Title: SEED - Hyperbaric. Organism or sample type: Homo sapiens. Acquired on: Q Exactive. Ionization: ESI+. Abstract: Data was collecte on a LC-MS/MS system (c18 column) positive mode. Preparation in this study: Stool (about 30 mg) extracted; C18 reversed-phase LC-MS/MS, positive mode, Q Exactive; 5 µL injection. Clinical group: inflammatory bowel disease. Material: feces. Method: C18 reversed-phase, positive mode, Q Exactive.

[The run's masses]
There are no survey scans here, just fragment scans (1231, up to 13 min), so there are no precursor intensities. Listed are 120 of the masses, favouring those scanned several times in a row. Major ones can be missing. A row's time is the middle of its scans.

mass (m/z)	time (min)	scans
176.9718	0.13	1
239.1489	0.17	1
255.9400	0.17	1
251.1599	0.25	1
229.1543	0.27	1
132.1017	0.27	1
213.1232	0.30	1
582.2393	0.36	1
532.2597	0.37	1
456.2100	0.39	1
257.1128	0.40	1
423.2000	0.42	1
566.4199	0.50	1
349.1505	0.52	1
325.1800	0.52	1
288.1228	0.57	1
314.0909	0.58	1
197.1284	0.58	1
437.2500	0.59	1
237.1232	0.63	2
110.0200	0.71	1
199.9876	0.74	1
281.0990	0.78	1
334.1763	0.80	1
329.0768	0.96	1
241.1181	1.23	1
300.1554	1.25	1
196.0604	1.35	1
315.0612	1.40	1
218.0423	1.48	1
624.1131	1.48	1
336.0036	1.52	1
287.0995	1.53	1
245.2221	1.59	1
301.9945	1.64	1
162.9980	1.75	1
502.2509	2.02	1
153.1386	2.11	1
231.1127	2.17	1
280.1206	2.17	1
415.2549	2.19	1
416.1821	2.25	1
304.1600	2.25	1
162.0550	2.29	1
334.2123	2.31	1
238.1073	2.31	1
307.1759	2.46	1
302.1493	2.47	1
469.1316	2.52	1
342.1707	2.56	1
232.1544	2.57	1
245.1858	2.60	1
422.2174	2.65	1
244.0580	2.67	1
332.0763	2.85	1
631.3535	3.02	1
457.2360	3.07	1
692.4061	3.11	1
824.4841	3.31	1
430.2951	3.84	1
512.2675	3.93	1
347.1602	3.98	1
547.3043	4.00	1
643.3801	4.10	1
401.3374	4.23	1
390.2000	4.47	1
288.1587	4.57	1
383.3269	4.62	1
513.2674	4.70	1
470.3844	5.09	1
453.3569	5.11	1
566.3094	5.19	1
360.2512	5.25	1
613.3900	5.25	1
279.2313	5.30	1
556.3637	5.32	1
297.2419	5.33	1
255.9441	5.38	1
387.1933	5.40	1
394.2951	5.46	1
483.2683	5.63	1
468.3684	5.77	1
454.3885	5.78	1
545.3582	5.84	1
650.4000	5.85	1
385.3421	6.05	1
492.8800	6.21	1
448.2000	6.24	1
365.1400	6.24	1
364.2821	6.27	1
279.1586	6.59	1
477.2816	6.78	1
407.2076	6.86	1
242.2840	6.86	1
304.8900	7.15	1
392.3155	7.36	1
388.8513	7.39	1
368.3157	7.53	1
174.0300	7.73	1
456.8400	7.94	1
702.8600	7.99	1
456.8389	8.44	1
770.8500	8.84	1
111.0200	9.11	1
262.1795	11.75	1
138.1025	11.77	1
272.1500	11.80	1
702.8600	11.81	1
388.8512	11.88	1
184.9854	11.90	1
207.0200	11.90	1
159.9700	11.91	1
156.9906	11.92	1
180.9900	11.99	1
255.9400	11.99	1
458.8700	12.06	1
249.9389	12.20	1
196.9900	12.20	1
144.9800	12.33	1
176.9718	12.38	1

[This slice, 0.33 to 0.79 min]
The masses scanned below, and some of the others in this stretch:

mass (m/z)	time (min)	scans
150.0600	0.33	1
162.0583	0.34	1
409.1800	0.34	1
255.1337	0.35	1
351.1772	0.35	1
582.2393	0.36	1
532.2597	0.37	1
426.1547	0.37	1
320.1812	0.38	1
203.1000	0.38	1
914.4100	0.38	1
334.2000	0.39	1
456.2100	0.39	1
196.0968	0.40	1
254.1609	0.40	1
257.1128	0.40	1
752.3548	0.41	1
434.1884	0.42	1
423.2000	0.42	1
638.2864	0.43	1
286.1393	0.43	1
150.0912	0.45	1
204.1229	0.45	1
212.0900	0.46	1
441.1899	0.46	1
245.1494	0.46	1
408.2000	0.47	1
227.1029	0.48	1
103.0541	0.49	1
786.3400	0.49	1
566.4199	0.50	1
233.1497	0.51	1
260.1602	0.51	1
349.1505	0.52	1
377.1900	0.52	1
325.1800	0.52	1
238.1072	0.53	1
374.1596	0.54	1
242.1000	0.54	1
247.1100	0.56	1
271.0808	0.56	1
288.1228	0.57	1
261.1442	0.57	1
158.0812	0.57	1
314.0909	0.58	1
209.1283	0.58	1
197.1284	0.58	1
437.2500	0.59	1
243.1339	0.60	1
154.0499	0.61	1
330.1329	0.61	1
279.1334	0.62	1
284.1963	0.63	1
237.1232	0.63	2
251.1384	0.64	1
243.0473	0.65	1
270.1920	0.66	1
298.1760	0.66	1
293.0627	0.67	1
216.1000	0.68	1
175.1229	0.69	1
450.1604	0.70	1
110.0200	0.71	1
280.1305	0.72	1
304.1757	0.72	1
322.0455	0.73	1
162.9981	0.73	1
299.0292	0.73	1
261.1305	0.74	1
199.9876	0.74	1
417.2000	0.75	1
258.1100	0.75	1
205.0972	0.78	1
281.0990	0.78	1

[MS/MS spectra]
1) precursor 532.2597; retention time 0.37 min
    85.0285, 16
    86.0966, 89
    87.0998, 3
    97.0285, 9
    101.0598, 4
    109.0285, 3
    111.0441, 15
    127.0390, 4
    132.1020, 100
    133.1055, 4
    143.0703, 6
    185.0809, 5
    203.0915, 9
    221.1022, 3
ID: Ranked ion formulas (unconfirmed): C21H42NO14+, score 0.84. Assuming C21H42NO14+: fragments: 203.0915 C9H15O5+, 185.0809 C9H13O4+, 143.0703 C7H11O3+, 111.0441 C6H7O2+, 101.0598 C5H9O2+, 97.0285 C5H5O2+, 85.0285 C4H5O2+.

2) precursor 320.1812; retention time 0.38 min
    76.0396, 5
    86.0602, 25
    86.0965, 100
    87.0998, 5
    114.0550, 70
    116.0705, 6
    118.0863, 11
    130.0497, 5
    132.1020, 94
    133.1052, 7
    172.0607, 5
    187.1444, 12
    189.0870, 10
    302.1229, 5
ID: Likely formula C13H25N3O6 ([M+H]+, ion C13H26N3O6+). (p = 0.78). Class: Carboxylic acids and derivatives.
Structure candidates for C13H25N3O6 [M+H]+, most likely first:
- 15% Thr-Ser-Leu, CC(C)CC(NC(=O)C(CO)NC(=O)C(N)C(C)O)C(=O)O
- 10% Ser-Thr-Ile, CCC(C)C(NC(=O)C(NC(=O)C(N)CO)C(C)O)C(=O)O
- 6% Ser-Thr-Leu, CC(C)CC(NC(=O)C(NC(=O)C(N)CO)C(C)O)C(=O)O
- 4% Thr-Ser-Ile, CCC(C)C(NC(=O)C(CO)NC(=O)C(N)C(C)O)C(=O)O
- 65% other
Annotated peaks:
- m/z 189.0870 C7H13N2O4+
- m/z 187.1444 C9H19N2O2+
- m/z 172.0607 C7H10NO4+
- m/z 132.1020 C6H14NO2+
- m/z 130.0497 C5H8NO3+
- m/z 118.0863 C5H12NO2+
- m/z 116.0705 C5H10NO2+
- m/z 114.0550 C5H8NO2+
- m/z 86.0965 C5H12N+
- m/z 86.0602 C4H8NO+
- m/z 76.0396 C2H6NO2+

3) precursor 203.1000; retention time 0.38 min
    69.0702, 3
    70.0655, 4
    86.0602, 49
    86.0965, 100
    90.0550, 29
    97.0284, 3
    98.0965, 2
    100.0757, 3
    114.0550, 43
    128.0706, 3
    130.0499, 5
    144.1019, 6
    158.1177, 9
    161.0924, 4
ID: Fragments with one fitting formula: 90.0550 C3H8NO2+.

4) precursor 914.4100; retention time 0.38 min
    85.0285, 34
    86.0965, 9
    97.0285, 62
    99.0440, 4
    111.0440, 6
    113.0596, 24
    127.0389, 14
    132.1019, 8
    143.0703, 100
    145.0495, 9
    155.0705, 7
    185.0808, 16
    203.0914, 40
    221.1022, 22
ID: Fragments with one fitting formula: 155.0705 C8H11O3+, 143.0703 C7H11O3+, 132.1019 C6H14NO2+, 127.0389 C6H7O3+, 113.0596 C6H9O2+, 111.0440 C6H7O2+, 97.0285 C5H5O2+, 86.0965 C5H12N+, 85.0285 C4H5O2+.

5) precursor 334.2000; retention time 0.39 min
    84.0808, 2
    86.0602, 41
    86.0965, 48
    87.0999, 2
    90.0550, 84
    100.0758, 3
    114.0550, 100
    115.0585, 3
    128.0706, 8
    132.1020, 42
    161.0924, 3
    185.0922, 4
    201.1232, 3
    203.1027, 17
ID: Ranked ion formulas (unconfirmed): C19H28NO4+, score 0.22. Fragments with one fitting formula: 132.1020 C6H14NO2+, 128.0706 C6H10NO2+, 114.0550 C5H8NO2+, 90.0550 C3H8NO2+, 86.0965 C5H12N+, 86.0602 C4H8NO+.

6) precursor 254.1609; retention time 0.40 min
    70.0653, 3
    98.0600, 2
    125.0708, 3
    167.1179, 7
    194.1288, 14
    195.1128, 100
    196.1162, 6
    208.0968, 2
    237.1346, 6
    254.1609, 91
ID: [M+H]+ of C11H19N5O2; a weak lead is Verpacamide A, NC(N)=NCCCC1NC(=O)C2CCCN2C1=O or something close to it. (p = 0.60). Class: Carboxylic acids and derivatives.
Annotated peaks:
- m/z 254.1609 C11H20N5O2+ precursor
- m/z 237.1346 C11H17N4O2+
- m/z 195.1128 C10H15N2O2+
- m/z 194.1288 C10H16N3O+
- m/z 167.1179 C9H15N2O+

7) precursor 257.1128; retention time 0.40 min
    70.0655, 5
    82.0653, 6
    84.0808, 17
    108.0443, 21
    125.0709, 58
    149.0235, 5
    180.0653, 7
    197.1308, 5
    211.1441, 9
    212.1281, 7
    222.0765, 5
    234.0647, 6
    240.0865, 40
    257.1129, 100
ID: Tentatively 1-(beta-Ribofuranosyl)-1,4-dihydronicotinamide, NC(=O)C1=CN(C2OC(CO)C(O)C2O)C=CC1 (C11H16N2O5, [M+H]+). (p = 0.52).
Structure candidates for C11H16N2O5 [M+H]+, most likely first:
- 52% 1-(beta-Ribofuranosyl)-1,4-dihydronicotinamide, NC(=O)C1=CN(C2OC(CO)C(O)C2O)C=CC1
- 3% NC(=O)C1=CN(C2(O)COC(CO)C2O)C=CC1
- 45% other
Annotated peaks:
- m/z 257.1129 C11H17N2O5+ precursor
- m/z 240.0865 C11H14NO5+
- m/z 222.0765 C11H12NO4+
- m/z 180.0653 C9H10NO3+
- m/z 149.0235 C8H5O3+
- m/z 125.0709 C6H9N2O+
- m/z 108.0443 C6H6NO+
- m/z 84.0808 C5H10N+
- m/z 82.0653 C5H8N+
- m/z 70.0655 C4H8N+

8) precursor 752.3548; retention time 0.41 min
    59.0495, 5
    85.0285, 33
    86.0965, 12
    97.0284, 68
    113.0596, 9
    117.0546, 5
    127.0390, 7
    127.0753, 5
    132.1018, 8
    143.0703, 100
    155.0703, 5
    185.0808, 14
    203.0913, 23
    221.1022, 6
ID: Ranked ion formulas (unconfirmed): C30H58NO20+, score 0.55. Assuming C30H58NO20+: fragments: 221.1022 C9H17O6+, 203.0913 C9H15O5+, 185.0808 C9H13O4+, 155.0703 C8H11O3+, 143.0703 C7H11O3+, 127.0753 C7H11O2+, 127.0390 C6H7O3+, 117.0546 C5H9O3+, 113.0596 C6H9O2+, 97.0284 C5H5O2+, 85.0285 C4H5O2+, 59.0495 C3H7O+.

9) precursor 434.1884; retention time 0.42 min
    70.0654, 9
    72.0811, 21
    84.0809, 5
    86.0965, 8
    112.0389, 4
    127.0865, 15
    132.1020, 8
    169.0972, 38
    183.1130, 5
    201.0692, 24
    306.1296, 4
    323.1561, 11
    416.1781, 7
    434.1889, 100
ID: Likely formula C17H31N5O4S2 ([M+H]+, ion C17H32N5O4S2+). (p = 0.86). Class: Carboxylic acids and derivatives.
Annotated peaks:
- m/z 434.1889 C17H32N5O4S2+ precursor
- m/z 416.1781 C17H30N5O3S2+
- m/z 323.1561 C12H27N4O2S2+
- m/z 306.1296 C12H24N3O2S2+
- m/z 183.1130 C9H15N2O2+
- m/z 169.0972 C8H13N2O2+
- m/z 132.1020 C6H14NO2+
- m/z 127.0865 C6H11N2O+
- m/z 112.0389 C5H6NO2+
- m/z 86.0965 C5H12N+
- m/z 84.0809 C5H10N+
- m/z 72.0811 C4H10N+
- m/z 70.0654 C4H8N+

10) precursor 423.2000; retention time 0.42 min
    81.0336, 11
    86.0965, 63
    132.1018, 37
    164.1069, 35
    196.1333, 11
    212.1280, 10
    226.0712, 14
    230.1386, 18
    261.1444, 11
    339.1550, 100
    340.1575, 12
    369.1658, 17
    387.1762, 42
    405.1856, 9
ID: Fragments with one fitting formula: 164.1069 C10H14NO+, 132.1018 C6H14NO2+, 86.0965 C5H12N+, 81.0336 C5H5O+.

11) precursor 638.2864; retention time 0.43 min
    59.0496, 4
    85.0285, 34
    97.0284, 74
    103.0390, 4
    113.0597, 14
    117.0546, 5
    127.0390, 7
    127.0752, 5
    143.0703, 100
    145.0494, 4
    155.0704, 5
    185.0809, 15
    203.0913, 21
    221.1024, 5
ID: Likely formula C24H44O18 ([M+NH4]+, ion C24H48NO18+). (p = 0.89). Class: Organooxygen compounds.
Annotated peaks:
- m/z 221.1024 C9H17O6+
- m/z 203.0913 C9H15O5+
- m/z 185.0809 C9H13O4+
- m/z 155.0704 C8H11O3+
- m/z 145.0494 C6H9O4+
- m/z 143.0703 C7H11O3+
- m/z 127.0752 C7H11O2+
- m/z 127.0390 C6H7O3+
- m/z 117.0546 C5H9O3+
- m/z 113.0597 C6H9O2+
- m/z 103.0390 C4H7O3+
- m/z 97.0284 C5H5O2+
- m/z 85.0285 C4H5O2+
- m/z 59.0496 C3H7O+

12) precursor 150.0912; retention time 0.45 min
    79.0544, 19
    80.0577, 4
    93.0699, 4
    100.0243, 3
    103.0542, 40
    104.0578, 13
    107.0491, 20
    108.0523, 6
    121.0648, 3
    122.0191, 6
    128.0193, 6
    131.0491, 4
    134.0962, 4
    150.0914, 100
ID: Ion formula probably C9H12NO+. (p = 0.78).
Annotated peaks:
- m/z 150.0914 C9H12NO+ precursor
- m/z 121.0648 C8H9O+
- m/z 107.0491 C7H7O+
- m/z 103.0542 C8H7+
- m/z 93.0699 C7H9+
- m/z 79.0544 C6H7+

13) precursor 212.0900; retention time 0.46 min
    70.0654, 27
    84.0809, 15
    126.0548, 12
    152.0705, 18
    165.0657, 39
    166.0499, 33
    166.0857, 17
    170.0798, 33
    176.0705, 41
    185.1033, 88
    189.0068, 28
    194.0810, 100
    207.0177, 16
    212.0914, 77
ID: Neutral losses: C2H2O to 170.0798, CH2O2 to 166.0857. Fragments with one fitting formula: 152.0705 C8H10NO2+, 126.0548 C6H8NO2+, 84.0809 C5H10N+, 70.0654 C4H8N+.

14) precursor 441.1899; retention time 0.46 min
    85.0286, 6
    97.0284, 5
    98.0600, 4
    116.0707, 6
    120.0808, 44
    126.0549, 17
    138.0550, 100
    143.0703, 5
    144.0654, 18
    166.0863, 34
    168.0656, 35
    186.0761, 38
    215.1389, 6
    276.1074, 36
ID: Ranked ion formulas (unconfirmed): C17H33N2O9S+, score 0.13. Fragments with one fitting formula: 168.0656 C8H10NO3+, 144.0654 C6H10NO3+, 143.0703 C7H11O3+, 138.0550 C7H8NO2+, 126.0549 C6H8NO2+, 120.0808 C8H10N+, 116.0707 C5H10NO2+, 97.0284 C5H5O2+, 85.0286 C4H5O2+.

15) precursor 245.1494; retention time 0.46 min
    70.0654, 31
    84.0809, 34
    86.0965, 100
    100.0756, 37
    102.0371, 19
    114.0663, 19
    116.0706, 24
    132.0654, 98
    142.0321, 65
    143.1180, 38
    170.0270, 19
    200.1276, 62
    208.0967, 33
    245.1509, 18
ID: Likely formula C11H20N2O4 ([M+H]+, ion C11H21N2O4+). (p = 0.89). Class: Carboxylic acids and derivatives.
Structure candidates for C11H20N2O4 [M+H]+, most likely first:
- 36% CC(C)CC(N)C(=O)N1CC(O)CC1C(=O)O
- 19% isoleucyl-hydroxyproline, CCC(C)C(N)C(=O)N1CC(O)CC1C(=O)O
- 45% other
Annotated peaks:
- m/z 245.1509 C11H21N2O4+ precursor
- m/z 200.1276 C10H18NO3+
- m/z 143.1180 C7H15N2O+
- m/z 132.0654 C5H10NO3+
- m/z 116.0706 C5H10NO2+
- m/z 100.0756 C5H10NO+
- m/z 86.0965 C5H12N+
- m/z 84.0809 C5H10N+
- m/z 70.0654 C4H8N+

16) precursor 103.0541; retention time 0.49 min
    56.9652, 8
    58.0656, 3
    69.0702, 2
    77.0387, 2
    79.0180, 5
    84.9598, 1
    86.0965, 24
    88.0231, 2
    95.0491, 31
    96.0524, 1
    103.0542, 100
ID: Fragments with one fitting formula: 77.0387 C6H5+.

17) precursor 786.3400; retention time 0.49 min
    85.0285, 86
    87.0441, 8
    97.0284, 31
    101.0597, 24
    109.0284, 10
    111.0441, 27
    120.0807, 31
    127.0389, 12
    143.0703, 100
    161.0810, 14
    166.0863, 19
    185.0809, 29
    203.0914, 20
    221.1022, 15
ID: Fragments with one fitting formula: 161.0810 C7H13O4+, 143.0703 C7H11O3+, 127.0389 C6H7O3+, 120.0807 C8H10N+, 111.0441 C6H7O2+, 109.0284 C6H5O2+, 101.0597 C5H9O2+, 97.0284 C5H5O2+, 87.0441 C4H7O2+, 85.0285 C4H5O2+.

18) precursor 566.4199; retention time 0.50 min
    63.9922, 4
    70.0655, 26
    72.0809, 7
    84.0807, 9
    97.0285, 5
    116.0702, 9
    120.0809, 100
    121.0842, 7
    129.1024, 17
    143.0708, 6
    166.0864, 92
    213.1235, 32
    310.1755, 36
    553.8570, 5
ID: Fragments with one fitting formula: 143.0708 C7H11O3+, 129.1024 C6H13N2O+, 120.0809 C8H10N+, 116.0702 C5H10NO2+, 84.0807 C5H10N+, 72.0809 C4H10N+, 70.0655 C4H8N+.

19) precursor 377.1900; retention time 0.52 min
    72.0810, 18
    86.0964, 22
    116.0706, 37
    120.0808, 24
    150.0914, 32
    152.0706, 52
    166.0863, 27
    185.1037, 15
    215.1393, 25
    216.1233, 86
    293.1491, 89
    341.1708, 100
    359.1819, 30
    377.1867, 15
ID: Likely formula C16H28N2O8 ([M+H]+, ion C16H29N2O8+). (p = 0.88). Class: Carboxylic acids and derivatives.
Structure candidates for C16H28N2O8 [M+H]+, most likely first:
- 9% CC(C)C(NCC(=O)C(O)C(O)C(O)CO)C(=O)N1CCCC1C(=O)O (in silico)
- 5% CC(C)C(NCC1(O)OC(CO)C(O)C1O)C(=O)N1CCCC1C(=O)O (in silico)
- 86% other
Annotated peaks:
- m/z 359.1819 C16H27N2O7+
- m/z 341.1708 C16H25N2O6+
- m/z 293.1491 C15H21N2O4+
- m/z 216.1233 C10H18NO4+
- m/z 215.1393 C10H19N2O3+
- m/z 166.0863 C9H12NO2+
- m/z 152.0706 C8H10NO2+
- m/z 150.0914 C9H12NO+
- m/z 120.0808 C8H10N+
- m/z 116.0706 C5H10NO2+
- m/z 86.0964 C5H12N+
- m/z 72.0810 C4H10N+

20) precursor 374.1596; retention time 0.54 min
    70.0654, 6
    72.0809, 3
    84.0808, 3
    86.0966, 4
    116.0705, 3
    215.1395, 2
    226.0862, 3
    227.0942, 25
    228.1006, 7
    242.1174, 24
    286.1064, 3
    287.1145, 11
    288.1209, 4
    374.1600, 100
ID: Ion formula probably C20H24NO6+. (p = 0.89).
Annotated peaks:
- m/z 374.1600 C20H24NO6+ precursor
- m/z 287.1145 C16H17NO4+•
- m/z 286.1064 C16H16NO4+
- m/z 242.1174 C15H16NO2+
- m/z 227.0942 C14H13NO2+•
- m/z 226.0862 C14H12NO2+
- m/z 116.0705 C5H10NO2+
- m/z 86.0966 C5H12N+
- m/z 84.0808 C5H10N+
- m/z 72.0809 C4H10N+
- m/z 70.0654 C4H8N+

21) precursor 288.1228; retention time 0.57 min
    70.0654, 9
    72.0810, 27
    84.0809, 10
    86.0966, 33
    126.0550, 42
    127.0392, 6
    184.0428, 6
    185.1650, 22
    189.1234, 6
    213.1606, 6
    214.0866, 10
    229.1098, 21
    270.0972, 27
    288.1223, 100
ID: Ion formula probably C16H18NO4+. (p = 0.53).
Annotated peaks:
- m/z 288.1223 C16H18NO4+ precursor
- m/z 229.1098 C14H15NO2+•
- m/z 214.0866 C13H12NO2+
- m/z 127.0392 C6H7O3+
- m/z 126.0550 C6H8NO2+
- m/z 86.0966 C5H12N+
- m/z 84.0809 C5H10N+
- m/z 72.0810 C4H10N+
- m/z 70.0654 C4H8N+

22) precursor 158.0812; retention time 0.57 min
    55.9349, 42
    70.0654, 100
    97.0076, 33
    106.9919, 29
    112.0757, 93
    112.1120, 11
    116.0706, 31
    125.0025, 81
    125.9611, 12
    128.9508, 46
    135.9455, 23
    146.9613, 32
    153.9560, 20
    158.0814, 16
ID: [M+H]+ of C7H11NO3, probably N-acetylproline, CC(=O)N1CCCC1C(=O)O. Much of the strong signal is not assigned to this ion.

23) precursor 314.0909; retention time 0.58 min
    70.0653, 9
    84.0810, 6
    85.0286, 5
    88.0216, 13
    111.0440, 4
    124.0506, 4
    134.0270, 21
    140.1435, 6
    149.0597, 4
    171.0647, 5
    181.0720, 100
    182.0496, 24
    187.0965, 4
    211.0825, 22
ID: Ion formula probably C11H16N5O4S+. (p = 0.64). Class: Imidazopyrimidines.
Structure candidates for C11H15N5O4S [M+H]+, most likely first:
- 13% Cn1c(=O)c2c(ncn2CSCC(N)C(=O)O)n(C)c1=O (in silico)
- 3% Cn1c(=O)c2c(ncn2CNC(CS)C(=O)O)n(C)c1=O (in silico)
- 84% other
Annotated peaks:
- m/z 211.0825 C8H11N4O3+
- m/z 182.0496 C6H8N5S+
- m/z 181.0720 C7H9N4O2+
- m/z 171.0647 C8H11O4+
- m/z 134.0270 C4H8NO2S+
- m/z 124.0506 C5H6N3O+
- m/z 111.0440 C6H7O2+
- m/z 88.0216 C3H6NS+
- m/z 85.0286 C4H5O2+
- m/z 84.0810 C5H10N+
- m/z 70.0653 C4H8N+

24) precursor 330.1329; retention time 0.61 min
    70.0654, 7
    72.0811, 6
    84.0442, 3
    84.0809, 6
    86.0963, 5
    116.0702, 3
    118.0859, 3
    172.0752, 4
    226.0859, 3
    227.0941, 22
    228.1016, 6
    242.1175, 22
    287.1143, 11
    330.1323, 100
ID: Ion formula probably C18H20NO5+. (p = 0.79).
Annotated peaks:
- m/z 330.1323 C18H20NO5+ precursor
- m/z 287.1143 C16H17NO4+•
- m/z 242.1175 C15H16NO2+
- m/z 228.1016 C14H14NO2+
- m/z 227.0941 C14H13NO2+•
- m/z 226.0859 C14H12NO2+
- m/z 172.0752 C11H10NO+
- m/z 118.0859 C5H12NO2+
- m/z 116.0702 C5H10NO2+
- m/z 86.0963 C5H12N+
- m/z 84.0809 C5H10N+
- m/z 84.0442 C4H6NO+
- m/z 72.0811 C4H10N+
- m/z 70.0654 C4H8N+

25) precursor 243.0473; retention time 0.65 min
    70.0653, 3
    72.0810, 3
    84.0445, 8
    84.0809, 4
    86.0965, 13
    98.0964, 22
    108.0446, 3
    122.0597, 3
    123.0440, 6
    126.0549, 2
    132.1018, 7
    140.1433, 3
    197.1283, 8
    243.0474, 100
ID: Fragments with one fitting formula: 108.0446 C6H6NO+, 84.0445 C4H6NO+.

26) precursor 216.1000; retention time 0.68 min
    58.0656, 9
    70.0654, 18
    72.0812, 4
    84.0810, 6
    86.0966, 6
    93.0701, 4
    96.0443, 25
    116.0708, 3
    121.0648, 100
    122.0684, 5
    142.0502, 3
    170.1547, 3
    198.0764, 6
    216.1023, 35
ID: Likely formula C13H13NO2 ([M+H]+, ion C13H14NO2+). (p = 0.84).
Annotated peaks:
- m/z 216.1023 C13H14NO2+ precursor
- m/z 121.0648 C8H9O+
- m/z 96.0443 C5H6NO+
- m/z 84.0810 C5H10N+
- m/z 70.0654 C4H8N+
- m/z 58.0656 C3H8N+

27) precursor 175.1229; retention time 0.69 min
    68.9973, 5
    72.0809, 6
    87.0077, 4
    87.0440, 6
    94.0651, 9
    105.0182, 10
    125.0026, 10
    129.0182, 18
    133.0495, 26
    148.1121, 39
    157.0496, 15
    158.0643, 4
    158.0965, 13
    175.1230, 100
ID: Likely formula C11H14N2 ([M+H]+, ion C11H15N2+).

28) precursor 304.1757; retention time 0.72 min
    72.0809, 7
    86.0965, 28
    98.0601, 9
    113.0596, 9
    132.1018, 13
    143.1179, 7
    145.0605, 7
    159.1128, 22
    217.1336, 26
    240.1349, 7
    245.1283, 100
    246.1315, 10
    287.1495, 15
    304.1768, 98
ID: Likely N=C(N)NCCCC1NC(=O)C(Cc2ccccc2)NC1=O or a close isomer (C15H21N5O2, [M+H]+). (p = 0.71). Class: Carboxylic acids and derivatives.
Annotated peaks:
- m/z 304.1768 C15H22N5O2+ precursor
- m/z 287.1495 C15H19N4O2+
- m/z 245.1283 C14H17N2O2+
- m/z 217.1336 C13H17N2O+
- m/z 159.1128 C7H15N2O2+
- m/z 143.1179 C7H15N2O+
- m/z 132.1018 C6H14NO2+
- m/z 113.0596 C6H9O2+
- m/z 98.0601 C5H8NO+
- m/z 86.0965 C5H12N+
- m/z 72.0809 C4H10N+

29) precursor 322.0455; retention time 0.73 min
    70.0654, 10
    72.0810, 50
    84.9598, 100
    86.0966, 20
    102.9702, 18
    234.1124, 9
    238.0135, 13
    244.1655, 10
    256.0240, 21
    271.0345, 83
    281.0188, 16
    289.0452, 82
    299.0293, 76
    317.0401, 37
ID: Fragments with one fitting formula: 86.0966 C5H12N+, 72.0810 C4H10N+, 70.0654 C4H8N+.

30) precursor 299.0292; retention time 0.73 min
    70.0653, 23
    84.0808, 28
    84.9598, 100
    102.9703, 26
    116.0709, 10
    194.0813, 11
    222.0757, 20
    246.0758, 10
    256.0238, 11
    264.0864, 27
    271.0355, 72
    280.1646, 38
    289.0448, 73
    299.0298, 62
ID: Neutral losses: CO to 271.0355, HNCO to 256.0238. Fragments with one fitting formula: 116.0709 C5H10NO2+, 84.0808 C5H10N+, 70.0653 C4H8N+.

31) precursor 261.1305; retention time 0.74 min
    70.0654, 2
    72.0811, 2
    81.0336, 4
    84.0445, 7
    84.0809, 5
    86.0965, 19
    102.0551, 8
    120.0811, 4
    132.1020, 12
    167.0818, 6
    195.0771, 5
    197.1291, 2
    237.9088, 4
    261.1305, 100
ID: Ranked ion formulas (unconfirmed): C8H17N6O4+, score 0.10. Fragments with one fitting formula: 167.0818 C8H11N2O2+, 132.1020 C6H14NO2+, 120.0811 C8H10N+, 102.0551 C4H8NO2+, 86.0965 C5H12N+, 84.0809 C5H10N+, 84.0445 C4H6NO+, 81.0336 C5H5O+, 72.0811 C4H10N+, 70.0654 C4H8N+.

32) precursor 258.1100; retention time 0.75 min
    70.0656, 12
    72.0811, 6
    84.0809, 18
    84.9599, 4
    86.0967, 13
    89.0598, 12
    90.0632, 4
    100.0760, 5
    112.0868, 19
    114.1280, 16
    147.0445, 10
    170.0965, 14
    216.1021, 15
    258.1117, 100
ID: Fragments with one fitting formula: 114.1280 C7H16N+, 112.0868 C5H10N3+, 100.0760 C5H10NO+, 89.0598 C4H9O2+, 86.0967 C5H12N+, 84.0809 C5H10N+, 72.0811 C4H10N+, 70.0656 C4H8N+.

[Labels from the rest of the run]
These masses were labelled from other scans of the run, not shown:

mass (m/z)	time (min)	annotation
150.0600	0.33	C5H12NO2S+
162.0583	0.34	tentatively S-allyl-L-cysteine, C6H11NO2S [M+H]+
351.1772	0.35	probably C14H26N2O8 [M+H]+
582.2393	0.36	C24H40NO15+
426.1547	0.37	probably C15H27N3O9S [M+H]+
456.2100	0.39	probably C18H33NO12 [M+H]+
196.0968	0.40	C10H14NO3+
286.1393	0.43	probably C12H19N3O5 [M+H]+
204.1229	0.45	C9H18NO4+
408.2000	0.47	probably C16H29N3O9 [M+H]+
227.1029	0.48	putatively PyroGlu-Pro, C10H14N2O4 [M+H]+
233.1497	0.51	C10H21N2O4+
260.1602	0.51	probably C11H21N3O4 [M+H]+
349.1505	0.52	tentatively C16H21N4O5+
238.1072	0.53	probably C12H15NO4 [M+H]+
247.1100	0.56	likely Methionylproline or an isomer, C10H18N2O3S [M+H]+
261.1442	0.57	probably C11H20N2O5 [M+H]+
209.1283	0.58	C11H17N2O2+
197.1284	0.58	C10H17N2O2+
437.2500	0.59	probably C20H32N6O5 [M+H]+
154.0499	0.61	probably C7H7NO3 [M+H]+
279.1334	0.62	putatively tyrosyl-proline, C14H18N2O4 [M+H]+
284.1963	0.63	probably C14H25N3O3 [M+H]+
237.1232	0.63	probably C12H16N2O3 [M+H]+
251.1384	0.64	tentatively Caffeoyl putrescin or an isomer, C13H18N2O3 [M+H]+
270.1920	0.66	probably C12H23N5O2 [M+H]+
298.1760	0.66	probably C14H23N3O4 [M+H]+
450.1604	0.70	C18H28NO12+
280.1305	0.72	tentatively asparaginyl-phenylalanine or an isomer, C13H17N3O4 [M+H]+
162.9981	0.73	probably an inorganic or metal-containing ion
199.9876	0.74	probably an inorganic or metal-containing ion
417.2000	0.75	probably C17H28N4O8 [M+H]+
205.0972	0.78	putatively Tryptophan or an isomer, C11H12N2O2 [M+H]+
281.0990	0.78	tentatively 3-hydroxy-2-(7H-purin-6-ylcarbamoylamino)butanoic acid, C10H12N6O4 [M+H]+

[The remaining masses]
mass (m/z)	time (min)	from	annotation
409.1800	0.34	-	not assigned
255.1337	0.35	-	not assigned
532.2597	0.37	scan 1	not assigned
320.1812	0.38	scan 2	probably C13H25N3O6 [M+H]+
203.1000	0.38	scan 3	not assigned
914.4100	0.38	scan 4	not assigned
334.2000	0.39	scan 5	not assigned
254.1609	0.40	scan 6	tentatively Verpacamide A or an isomer, C11H19N5O2 [M+H]+
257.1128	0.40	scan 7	tentatively 1-(beta-Ribofuranosyl)-1,4-dihydronicotinamide, C11H16N2O5 [M+H]+
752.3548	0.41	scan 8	not assigned
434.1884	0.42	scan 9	probably C17H31N5O4S2 [M+H]+
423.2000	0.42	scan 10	not assigned
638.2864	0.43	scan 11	probably C24H44O18 [M+NH4]+
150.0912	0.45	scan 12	tentatively C9H12NO+
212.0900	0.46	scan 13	not assigned
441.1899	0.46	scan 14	not assigned
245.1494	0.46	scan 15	probably C11H20N2O4 [M+H]+
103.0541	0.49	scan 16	not assigned
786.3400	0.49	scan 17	not assigned
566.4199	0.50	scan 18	not assigned
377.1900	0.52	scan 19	probably C16H28N2O8 [M+H]+
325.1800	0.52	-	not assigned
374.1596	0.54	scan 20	tentatively C20H24NO6+
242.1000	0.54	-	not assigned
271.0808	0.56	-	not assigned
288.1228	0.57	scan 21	tentatively C16H18NO4+
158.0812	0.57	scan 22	likely N-acetylproline, C7H11NO3 [M+H]+ (the spectrum may be mixed)
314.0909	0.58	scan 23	tentatively C11H16N5O4S+
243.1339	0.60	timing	probably [M+H-H2O]+ of the molecule that gives 261.1442 (C11H20N2O5)
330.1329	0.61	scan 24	tentatively C18H20NO5+
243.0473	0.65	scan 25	not assigned
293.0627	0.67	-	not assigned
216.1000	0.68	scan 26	probably C13H13NO2 [M+H]+
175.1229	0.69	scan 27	probably C11H14N2 [M+H]+
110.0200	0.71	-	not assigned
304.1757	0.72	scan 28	likely N=C(N)NCCCC1NC(=O)C(Cc2ccccc2)NC1=O or an isomer, C15H21N5O2 [M+H]+
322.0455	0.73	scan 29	not assigned
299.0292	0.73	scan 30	not assigned
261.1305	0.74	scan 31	not assigned
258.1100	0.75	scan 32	not assigned

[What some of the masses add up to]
- At 0.57 min, 2 masses probably come from one molecule, C11H20N2O5: 261.1442 [M+H]+ and 243.1339 [M+H-H2O]+.